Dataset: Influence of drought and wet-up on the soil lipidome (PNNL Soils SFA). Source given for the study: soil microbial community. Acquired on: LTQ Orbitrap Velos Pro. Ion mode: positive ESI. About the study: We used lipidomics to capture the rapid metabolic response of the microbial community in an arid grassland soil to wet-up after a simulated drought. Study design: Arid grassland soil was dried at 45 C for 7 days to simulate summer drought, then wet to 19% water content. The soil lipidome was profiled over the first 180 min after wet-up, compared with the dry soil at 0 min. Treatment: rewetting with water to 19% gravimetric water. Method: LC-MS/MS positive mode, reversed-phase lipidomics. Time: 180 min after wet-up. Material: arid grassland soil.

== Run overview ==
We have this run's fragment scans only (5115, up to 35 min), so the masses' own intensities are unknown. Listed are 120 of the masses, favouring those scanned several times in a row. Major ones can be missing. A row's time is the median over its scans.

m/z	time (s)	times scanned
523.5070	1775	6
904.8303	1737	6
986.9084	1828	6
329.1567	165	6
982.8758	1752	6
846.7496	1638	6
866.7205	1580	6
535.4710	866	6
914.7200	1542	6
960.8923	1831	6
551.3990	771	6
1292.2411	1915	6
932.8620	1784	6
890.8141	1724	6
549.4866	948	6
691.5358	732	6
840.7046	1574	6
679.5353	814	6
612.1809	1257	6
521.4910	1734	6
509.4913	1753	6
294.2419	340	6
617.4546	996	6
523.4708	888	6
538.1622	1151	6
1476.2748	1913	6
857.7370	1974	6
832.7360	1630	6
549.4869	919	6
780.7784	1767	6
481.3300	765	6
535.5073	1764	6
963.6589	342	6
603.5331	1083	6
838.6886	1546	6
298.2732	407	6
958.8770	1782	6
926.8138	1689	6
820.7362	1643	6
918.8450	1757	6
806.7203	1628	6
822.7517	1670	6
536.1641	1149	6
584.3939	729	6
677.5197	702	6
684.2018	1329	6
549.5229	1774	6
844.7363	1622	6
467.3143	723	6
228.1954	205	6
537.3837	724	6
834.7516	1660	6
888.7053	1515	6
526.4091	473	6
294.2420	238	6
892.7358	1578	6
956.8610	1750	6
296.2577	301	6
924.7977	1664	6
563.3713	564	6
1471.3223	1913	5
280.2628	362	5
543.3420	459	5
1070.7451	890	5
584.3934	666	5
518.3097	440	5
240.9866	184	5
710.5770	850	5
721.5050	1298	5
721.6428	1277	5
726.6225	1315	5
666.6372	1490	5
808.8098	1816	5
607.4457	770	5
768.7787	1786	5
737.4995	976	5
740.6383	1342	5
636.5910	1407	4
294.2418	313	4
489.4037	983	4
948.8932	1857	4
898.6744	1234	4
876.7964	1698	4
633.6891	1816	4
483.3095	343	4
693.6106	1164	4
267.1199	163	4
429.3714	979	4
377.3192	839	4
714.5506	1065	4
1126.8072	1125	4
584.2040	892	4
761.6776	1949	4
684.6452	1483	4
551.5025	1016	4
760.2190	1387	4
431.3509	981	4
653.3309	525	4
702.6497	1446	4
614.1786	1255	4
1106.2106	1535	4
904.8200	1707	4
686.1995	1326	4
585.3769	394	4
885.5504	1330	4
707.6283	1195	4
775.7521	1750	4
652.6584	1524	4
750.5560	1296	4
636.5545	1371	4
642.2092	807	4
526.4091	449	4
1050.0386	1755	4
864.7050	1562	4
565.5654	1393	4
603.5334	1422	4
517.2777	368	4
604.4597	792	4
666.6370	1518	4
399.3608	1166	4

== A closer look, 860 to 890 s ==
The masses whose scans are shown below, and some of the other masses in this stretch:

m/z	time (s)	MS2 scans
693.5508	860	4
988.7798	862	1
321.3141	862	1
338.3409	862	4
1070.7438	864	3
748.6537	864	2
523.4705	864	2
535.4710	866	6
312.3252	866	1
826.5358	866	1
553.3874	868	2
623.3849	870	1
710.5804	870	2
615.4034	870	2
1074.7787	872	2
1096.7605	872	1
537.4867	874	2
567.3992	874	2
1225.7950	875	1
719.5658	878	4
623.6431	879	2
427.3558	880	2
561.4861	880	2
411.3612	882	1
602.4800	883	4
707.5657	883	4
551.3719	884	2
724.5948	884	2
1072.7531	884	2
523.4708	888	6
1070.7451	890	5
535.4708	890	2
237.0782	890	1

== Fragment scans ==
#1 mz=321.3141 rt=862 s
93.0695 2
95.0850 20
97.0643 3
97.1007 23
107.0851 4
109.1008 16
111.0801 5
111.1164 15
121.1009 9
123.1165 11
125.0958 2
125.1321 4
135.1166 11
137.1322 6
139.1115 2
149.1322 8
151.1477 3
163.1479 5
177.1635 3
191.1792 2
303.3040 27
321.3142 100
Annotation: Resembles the [M+H-H2O]+ spectrum of Lactobacillic acid (CCCCCCC1CC1CCCCCCCCCC(=O)O, m/z 279.2682); the precursor differs by +C3H6. Ion formula C22H41O+.
Peaks: 93.0695 = C7H9+; 95.0850 = C7H11+; 97.0643 = C6H9O+; 97.1007 = C7H13+; 107.0851 = C8H11+; 109.1008 = C8H13+; 111.0801 = C7H11O+; 111.1164 = C8H15+; 121.1009 = C9H13+; 123.1165 = C9H15+ (loss of C13H26O); 125.0958 = C8H13O+ (loss of C14H28); 125.1321 = C9H17+ (loss of C13H24O); 135.1166 = C10H15+ (loss of C12H26O); 137.1322 = C10H17+ (loss of C12H24O); 139.1115 = C9H15O+ (loss of C13H26); 149.1322 = C11H17+ (loss of C11H24O); 151.1477 = C11H19+ (loss of C11H22O); 163.1479 = C12H19+ (loss of C10H22O); 177.1635 = C13H21+ (loss of C9H20O); 191.1792 = C14H23+ (loss of C8H18O); 303.3040 = C22H39+ (loss of H2O); 321.3142 = precursor

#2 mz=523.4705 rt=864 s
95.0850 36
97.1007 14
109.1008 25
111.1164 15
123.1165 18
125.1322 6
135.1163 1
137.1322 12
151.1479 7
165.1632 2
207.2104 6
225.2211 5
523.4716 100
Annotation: The ion is C33H63O4+. Confidence 0.96. Likely class: Glycerolipids.
Peaks: 95.0850 = C7H11+; 97.1007 = C7H13+; 109.1008 = C8H13+; 111.1164 = C8H15+; 123.1165 = C9H15+; 125.1322 = C9H17+; 137.1322 = C10H17+; 151.1479 = C11H19+; 165.1632 = C12H21+; 207.2104 = C15H27+; 225.2211 = C15H29O+; 523.4716 = precursor

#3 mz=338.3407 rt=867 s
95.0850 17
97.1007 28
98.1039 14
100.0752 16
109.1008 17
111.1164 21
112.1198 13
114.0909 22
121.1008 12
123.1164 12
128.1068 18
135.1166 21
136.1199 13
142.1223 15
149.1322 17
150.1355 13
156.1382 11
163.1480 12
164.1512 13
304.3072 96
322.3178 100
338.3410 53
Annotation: The ion is C22H44NO+.

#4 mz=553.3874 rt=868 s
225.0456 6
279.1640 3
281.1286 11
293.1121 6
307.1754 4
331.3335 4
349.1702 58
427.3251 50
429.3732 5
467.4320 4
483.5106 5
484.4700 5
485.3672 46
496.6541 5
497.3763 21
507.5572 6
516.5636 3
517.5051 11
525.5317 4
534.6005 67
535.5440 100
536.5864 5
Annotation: Best ion formula, uncertain: C35H53O5+. This scan alone may not settle the call. Much of the strong signal is not assigned to this ion.

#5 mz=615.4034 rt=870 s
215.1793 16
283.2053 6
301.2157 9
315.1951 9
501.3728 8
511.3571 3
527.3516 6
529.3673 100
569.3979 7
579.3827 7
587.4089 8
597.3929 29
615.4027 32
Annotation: Ion C40H55O5+, likely [M+H]+ of C40H54O5; structure open. Confidence 0.71.
Peaks: 215.1793 = C16H23+; 283.2053 = C20H27O+; 301.2157 = C20H29O2+; 315.1951 = C20H27O3+; 501.3728 = C35H49O2+ (loss of C5H6O3); 527.3516 = C36H47O3+ (loss of C4H8O2); 529.3673 = C36H49O3+ (loss of C4H6O2); 569.3979 = C39H53O3+ (loss of CH2O2); 579.3827 = C40H51O3+ (loss of 2 H2O); 587.4089 = C39H55O4+ (loss of CO); 597.3929 = C40H53O4+ (loss of H2O); 615.4027 = precursor

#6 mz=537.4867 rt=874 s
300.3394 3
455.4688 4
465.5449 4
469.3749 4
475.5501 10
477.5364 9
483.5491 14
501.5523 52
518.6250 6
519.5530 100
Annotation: The ion is C34H65O4+. This scan alone may not settle the call. Much of the strong signal is not assigned to this ion.

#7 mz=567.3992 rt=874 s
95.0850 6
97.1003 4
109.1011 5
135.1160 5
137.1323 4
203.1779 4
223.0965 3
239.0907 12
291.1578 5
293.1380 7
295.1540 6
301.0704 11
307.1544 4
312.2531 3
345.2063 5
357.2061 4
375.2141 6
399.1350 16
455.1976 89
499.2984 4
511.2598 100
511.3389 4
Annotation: Small ions: 135.1160 C10H15+, 109.1011 C8H13+, 95.0850 C7H11+.

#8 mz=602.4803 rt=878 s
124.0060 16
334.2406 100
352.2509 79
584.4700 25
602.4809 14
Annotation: Best ion formula, uncertain: C34H68NO5S+. This scan alone may not settle the call. Confidence 0.69.
Peaks: 124.0060 = C2H6NO3S+; 334.2406 = C17H36NO3S+; 352.2509 = C17H38NO4S+; 584.4700 = C34H66NO4S+ (loss of H2O); 602.4809 = precursor

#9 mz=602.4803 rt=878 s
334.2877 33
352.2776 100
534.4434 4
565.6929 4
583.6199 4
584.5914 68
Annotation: Best ion formula, uncertain: C34H68NO5S+. This scan alone may not settle the call.

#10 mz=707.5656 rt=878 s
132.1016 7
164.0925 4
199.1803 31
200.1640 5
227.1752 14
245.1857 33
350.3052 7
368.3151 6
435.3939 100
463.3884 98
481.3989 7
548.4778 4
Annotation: Small ions: 132.1016 C6H14NO2+. Formula candidates: C40H75N4O6+ 0.11.

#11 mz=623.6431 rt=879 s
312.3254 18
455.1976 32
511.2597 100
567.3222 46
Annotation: Best ion formula, uncertain: C40H83N2O2+. This scan alone may not settle the call. Much of the strong signal is not assigned to this ion.

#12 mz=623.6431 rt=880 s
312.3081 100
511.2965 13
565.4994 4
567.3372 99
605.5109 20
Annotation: Best ion formula, uncertain: C40H83N2O2+. This scan alone may not settle the call. Much of the strong signal is not assigned to this ion.

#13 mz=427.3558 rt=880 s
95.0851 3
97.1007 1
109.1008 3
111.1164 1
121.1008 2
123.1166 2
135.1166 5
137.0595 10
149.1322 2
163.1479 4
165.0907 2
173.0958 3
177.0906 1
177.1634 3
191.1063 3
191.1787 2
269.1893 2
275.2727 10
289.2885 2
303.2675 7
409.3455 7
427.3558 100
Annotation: The ion is C29H47O2+. Confidence 0.99. Likely class: Steroids and steroid derivatives.
Peaks: 95.0851 = C7H11+; 97.1007 = C7H13+; 109.1008 = C8H13+; 111.1164 = C8H15+; 121.1008 = C9H13+; 123.1166 = C9H15+; 135.1166 = C10H15+; 137.0595 = C8H9O2+; 149.1322 = C11H17+; 163.1479 = C12H19+; 165.0907 = C10H13O2+; 173.0958 = C12H13O+; 177.0906 = C11H13O2+; 177.1634 = C13H21+; 191.1063 = C12H15O2+; 191.1787 = C14H23+; 269.1893 = C19H25O+ (loss of C10H22O); 275.2727 = C20H35+ (loss of C9H12O2); 289.2885 = C21H37+ (loss of C8H10O2); 303.2675 = C21H35O+ (loss of C8H12O); 409.3455 = C29H45O+ (loss of H2O); 427.3558 = precursor

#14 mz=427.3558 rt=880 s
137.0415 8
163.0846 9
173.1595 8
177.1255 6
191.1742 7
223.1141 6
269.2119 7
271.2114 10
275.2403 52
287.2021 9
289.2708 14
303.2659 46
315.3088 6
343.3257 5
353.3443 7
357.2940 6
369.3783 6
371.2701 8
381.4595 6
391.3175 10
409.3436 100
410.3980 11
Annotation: Best ion formula, uncertain: C29H47O2+.

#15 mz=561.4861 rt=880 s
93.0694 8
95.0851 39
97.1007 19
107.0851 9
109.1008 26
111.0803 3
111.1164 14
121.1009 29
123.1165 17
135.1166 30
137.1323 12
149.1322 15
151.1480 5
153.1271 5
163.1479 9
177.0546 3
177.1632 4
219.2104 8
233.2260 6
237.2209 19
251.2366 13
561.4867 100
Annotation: Best ion formula, uncertain: C36H65O4+.
Peaks: 93.0694 = C7H9+; 95.0851 = C7H11+; 97.1007 = C7H13+; 107.0851 = C8H11+; 109.1008 = C8H13+; 111.0803 = C7H11O+; 111.1164 = C8H15+; 121.1009 = C9H13+; 123.1165 = C9H15+; 135.1166 = C10H15+; 137.1323 = C10H17+; 149.1322 = C11H17+; 151.1480 = C11H19+; 153.1271 = C10H17O+; 163.1479 = C12H19+; 177.0546 = C10H9O3+; 177.1632 = C13H21+; 219.2104 = C16H27+; 233.2260 = C17H29+; 237.2209 = C16H29O+; 251.2366 = C17H31O+; 561.4867 = precursor

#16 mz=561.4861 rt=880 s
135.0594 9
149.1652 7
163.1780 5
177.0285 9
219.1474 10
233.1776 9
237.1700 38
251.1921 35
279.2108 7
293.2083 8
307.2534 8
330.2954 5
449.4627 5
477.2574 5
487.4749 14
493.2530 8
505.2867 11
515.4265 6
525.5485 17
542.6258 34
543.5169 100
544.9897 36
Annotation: The ion is C36H65O4+. This scan alone may not settle the call. Much of the strong signal is not assigned to this ion.

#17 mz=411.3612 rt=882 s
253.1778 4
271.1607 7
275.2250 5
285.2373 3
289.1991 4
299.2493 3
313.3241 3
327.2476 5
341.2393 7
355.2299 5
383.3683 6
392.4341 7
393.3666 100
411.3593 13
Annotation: Best ion formula, uncertain: C29H47O+. This scan alone may not settle the call. Much of the strong signal is not assigned to this ion.

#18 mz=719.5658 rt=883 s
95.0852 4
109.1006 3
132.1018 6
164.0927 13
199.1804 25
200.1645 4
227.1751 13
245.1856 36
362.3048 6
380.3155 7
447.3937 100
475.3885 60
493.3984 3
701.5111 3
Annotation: Small ions: 164.0927 C7H10N5+, 132.1018 C6H14NO2+. Formula candidates: C39H80N2O7P+ 0.15.

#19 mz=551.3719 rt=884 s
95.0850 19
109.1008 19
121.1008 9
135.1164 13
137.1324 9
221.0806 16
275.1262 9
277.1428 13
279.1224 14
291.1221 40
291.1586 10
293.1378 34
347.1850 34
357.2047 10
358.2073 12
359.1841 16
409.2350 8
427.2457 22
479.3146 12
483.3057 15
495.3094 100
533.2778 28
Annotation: Losses from the precursor: C4H8 to 495.3094. Formula candidates: C35H51O5+ 0.66. Assuming C35H51O5+: fragments: 495.3094 C31H43O5+, 479.3146 C31H43O4+, 427.2457 C26H35O5+, 409.2350 C26H33O4+, 359.1841 C21H27O5+, 357.2047 C22H29O4+, 347.1850 C20H27O5+, 293.1378 C16H21O5+, 291.1586 C17H23O4+, 291.1221 C16H19O5+, 279.1224 C15H19O5+, 277.1428 C16H21O4+, 275.1262 C16H19O4+, 221.0806 C12H13O4+, 137.1324 C10H17+, 135.1164 C10H15+, 121.1008 C9H13+, 109.1008 C8H13+, 95.0850 C7H11+.

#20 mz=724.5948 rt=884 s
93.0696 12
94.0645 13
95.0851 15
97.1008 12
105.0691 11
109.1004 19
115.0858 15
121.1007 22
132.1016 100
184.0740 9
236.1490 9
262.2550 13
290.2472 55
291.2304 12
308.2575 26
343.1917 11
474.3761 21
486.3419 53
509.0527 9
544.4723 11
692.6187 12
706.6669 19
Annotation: Small ions: 132.1016 C6H14NO2+, 121.1007 C9H13+, 115.0858 C5H11N2O+, 109.1004 C8H13+, 105.0691 C8H9+, 97.1008 C7H13+, 95.0851 C7H11+, 94.0645 C6H8N+, 93.0696 C7H9+.

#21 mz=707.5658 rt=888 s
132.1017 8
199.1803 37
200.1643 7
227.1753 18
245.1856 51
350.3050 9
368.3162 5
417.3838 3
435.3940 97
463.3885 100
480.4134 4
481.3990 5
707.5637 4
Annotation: Small ions: 132.1017 C6H14NO2+. Formula candidates: C38H80N2O7P+ 0.11.

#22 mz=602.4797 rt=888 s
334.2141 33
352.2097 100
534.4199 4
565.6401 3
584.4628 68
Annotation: Best ion formula, uncertain: C34H68NO5S+. This scan alone may not settle the call.

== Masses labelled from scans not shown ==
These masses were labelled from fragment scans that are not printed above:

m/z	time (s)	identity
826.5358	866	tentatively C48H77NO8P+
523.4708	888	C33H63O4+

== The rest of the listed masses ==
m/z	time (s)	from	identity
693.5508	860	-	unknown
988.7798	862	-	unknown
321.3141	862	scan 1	C22H41O+
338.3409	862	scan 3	probably C22H44NO+
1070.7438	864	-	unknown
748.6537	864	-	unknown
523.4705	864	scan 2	C33H63O4+
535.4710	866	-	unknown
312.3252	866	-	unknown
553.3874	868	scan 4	tentatively C35H53O5+ (the spectrum may be mixed)
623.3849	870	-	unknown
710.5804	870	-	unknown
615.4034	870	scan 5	probably C40H54O5 [M+H]+
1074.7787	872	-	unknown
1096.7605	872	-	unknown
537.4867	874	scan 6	probably C34H65O4+ (the spectrum may be mixed)
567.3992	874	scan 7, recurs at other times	unknown (perhaps background, or a peak's tail)
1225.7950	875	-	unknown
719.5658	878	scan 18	unknown
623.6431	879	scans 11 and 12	tentatively C40H83N2O2+ (the spectrum may be mixed)
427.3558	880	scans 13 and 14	C29H47O2+
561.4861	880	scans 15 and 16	tentatively C36H65O4+
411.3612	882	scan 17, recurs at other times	tentatively C29H47O+ (the spectrum may be mixed) (perhaps background, or a peak's tail)
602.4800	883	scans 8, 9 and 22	tentatively C34H68NO5S+
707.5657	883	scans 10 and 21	unknown
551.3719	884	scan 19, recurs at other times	unknown (perhaps background, or a peak's tail)
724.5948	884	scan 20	unknown
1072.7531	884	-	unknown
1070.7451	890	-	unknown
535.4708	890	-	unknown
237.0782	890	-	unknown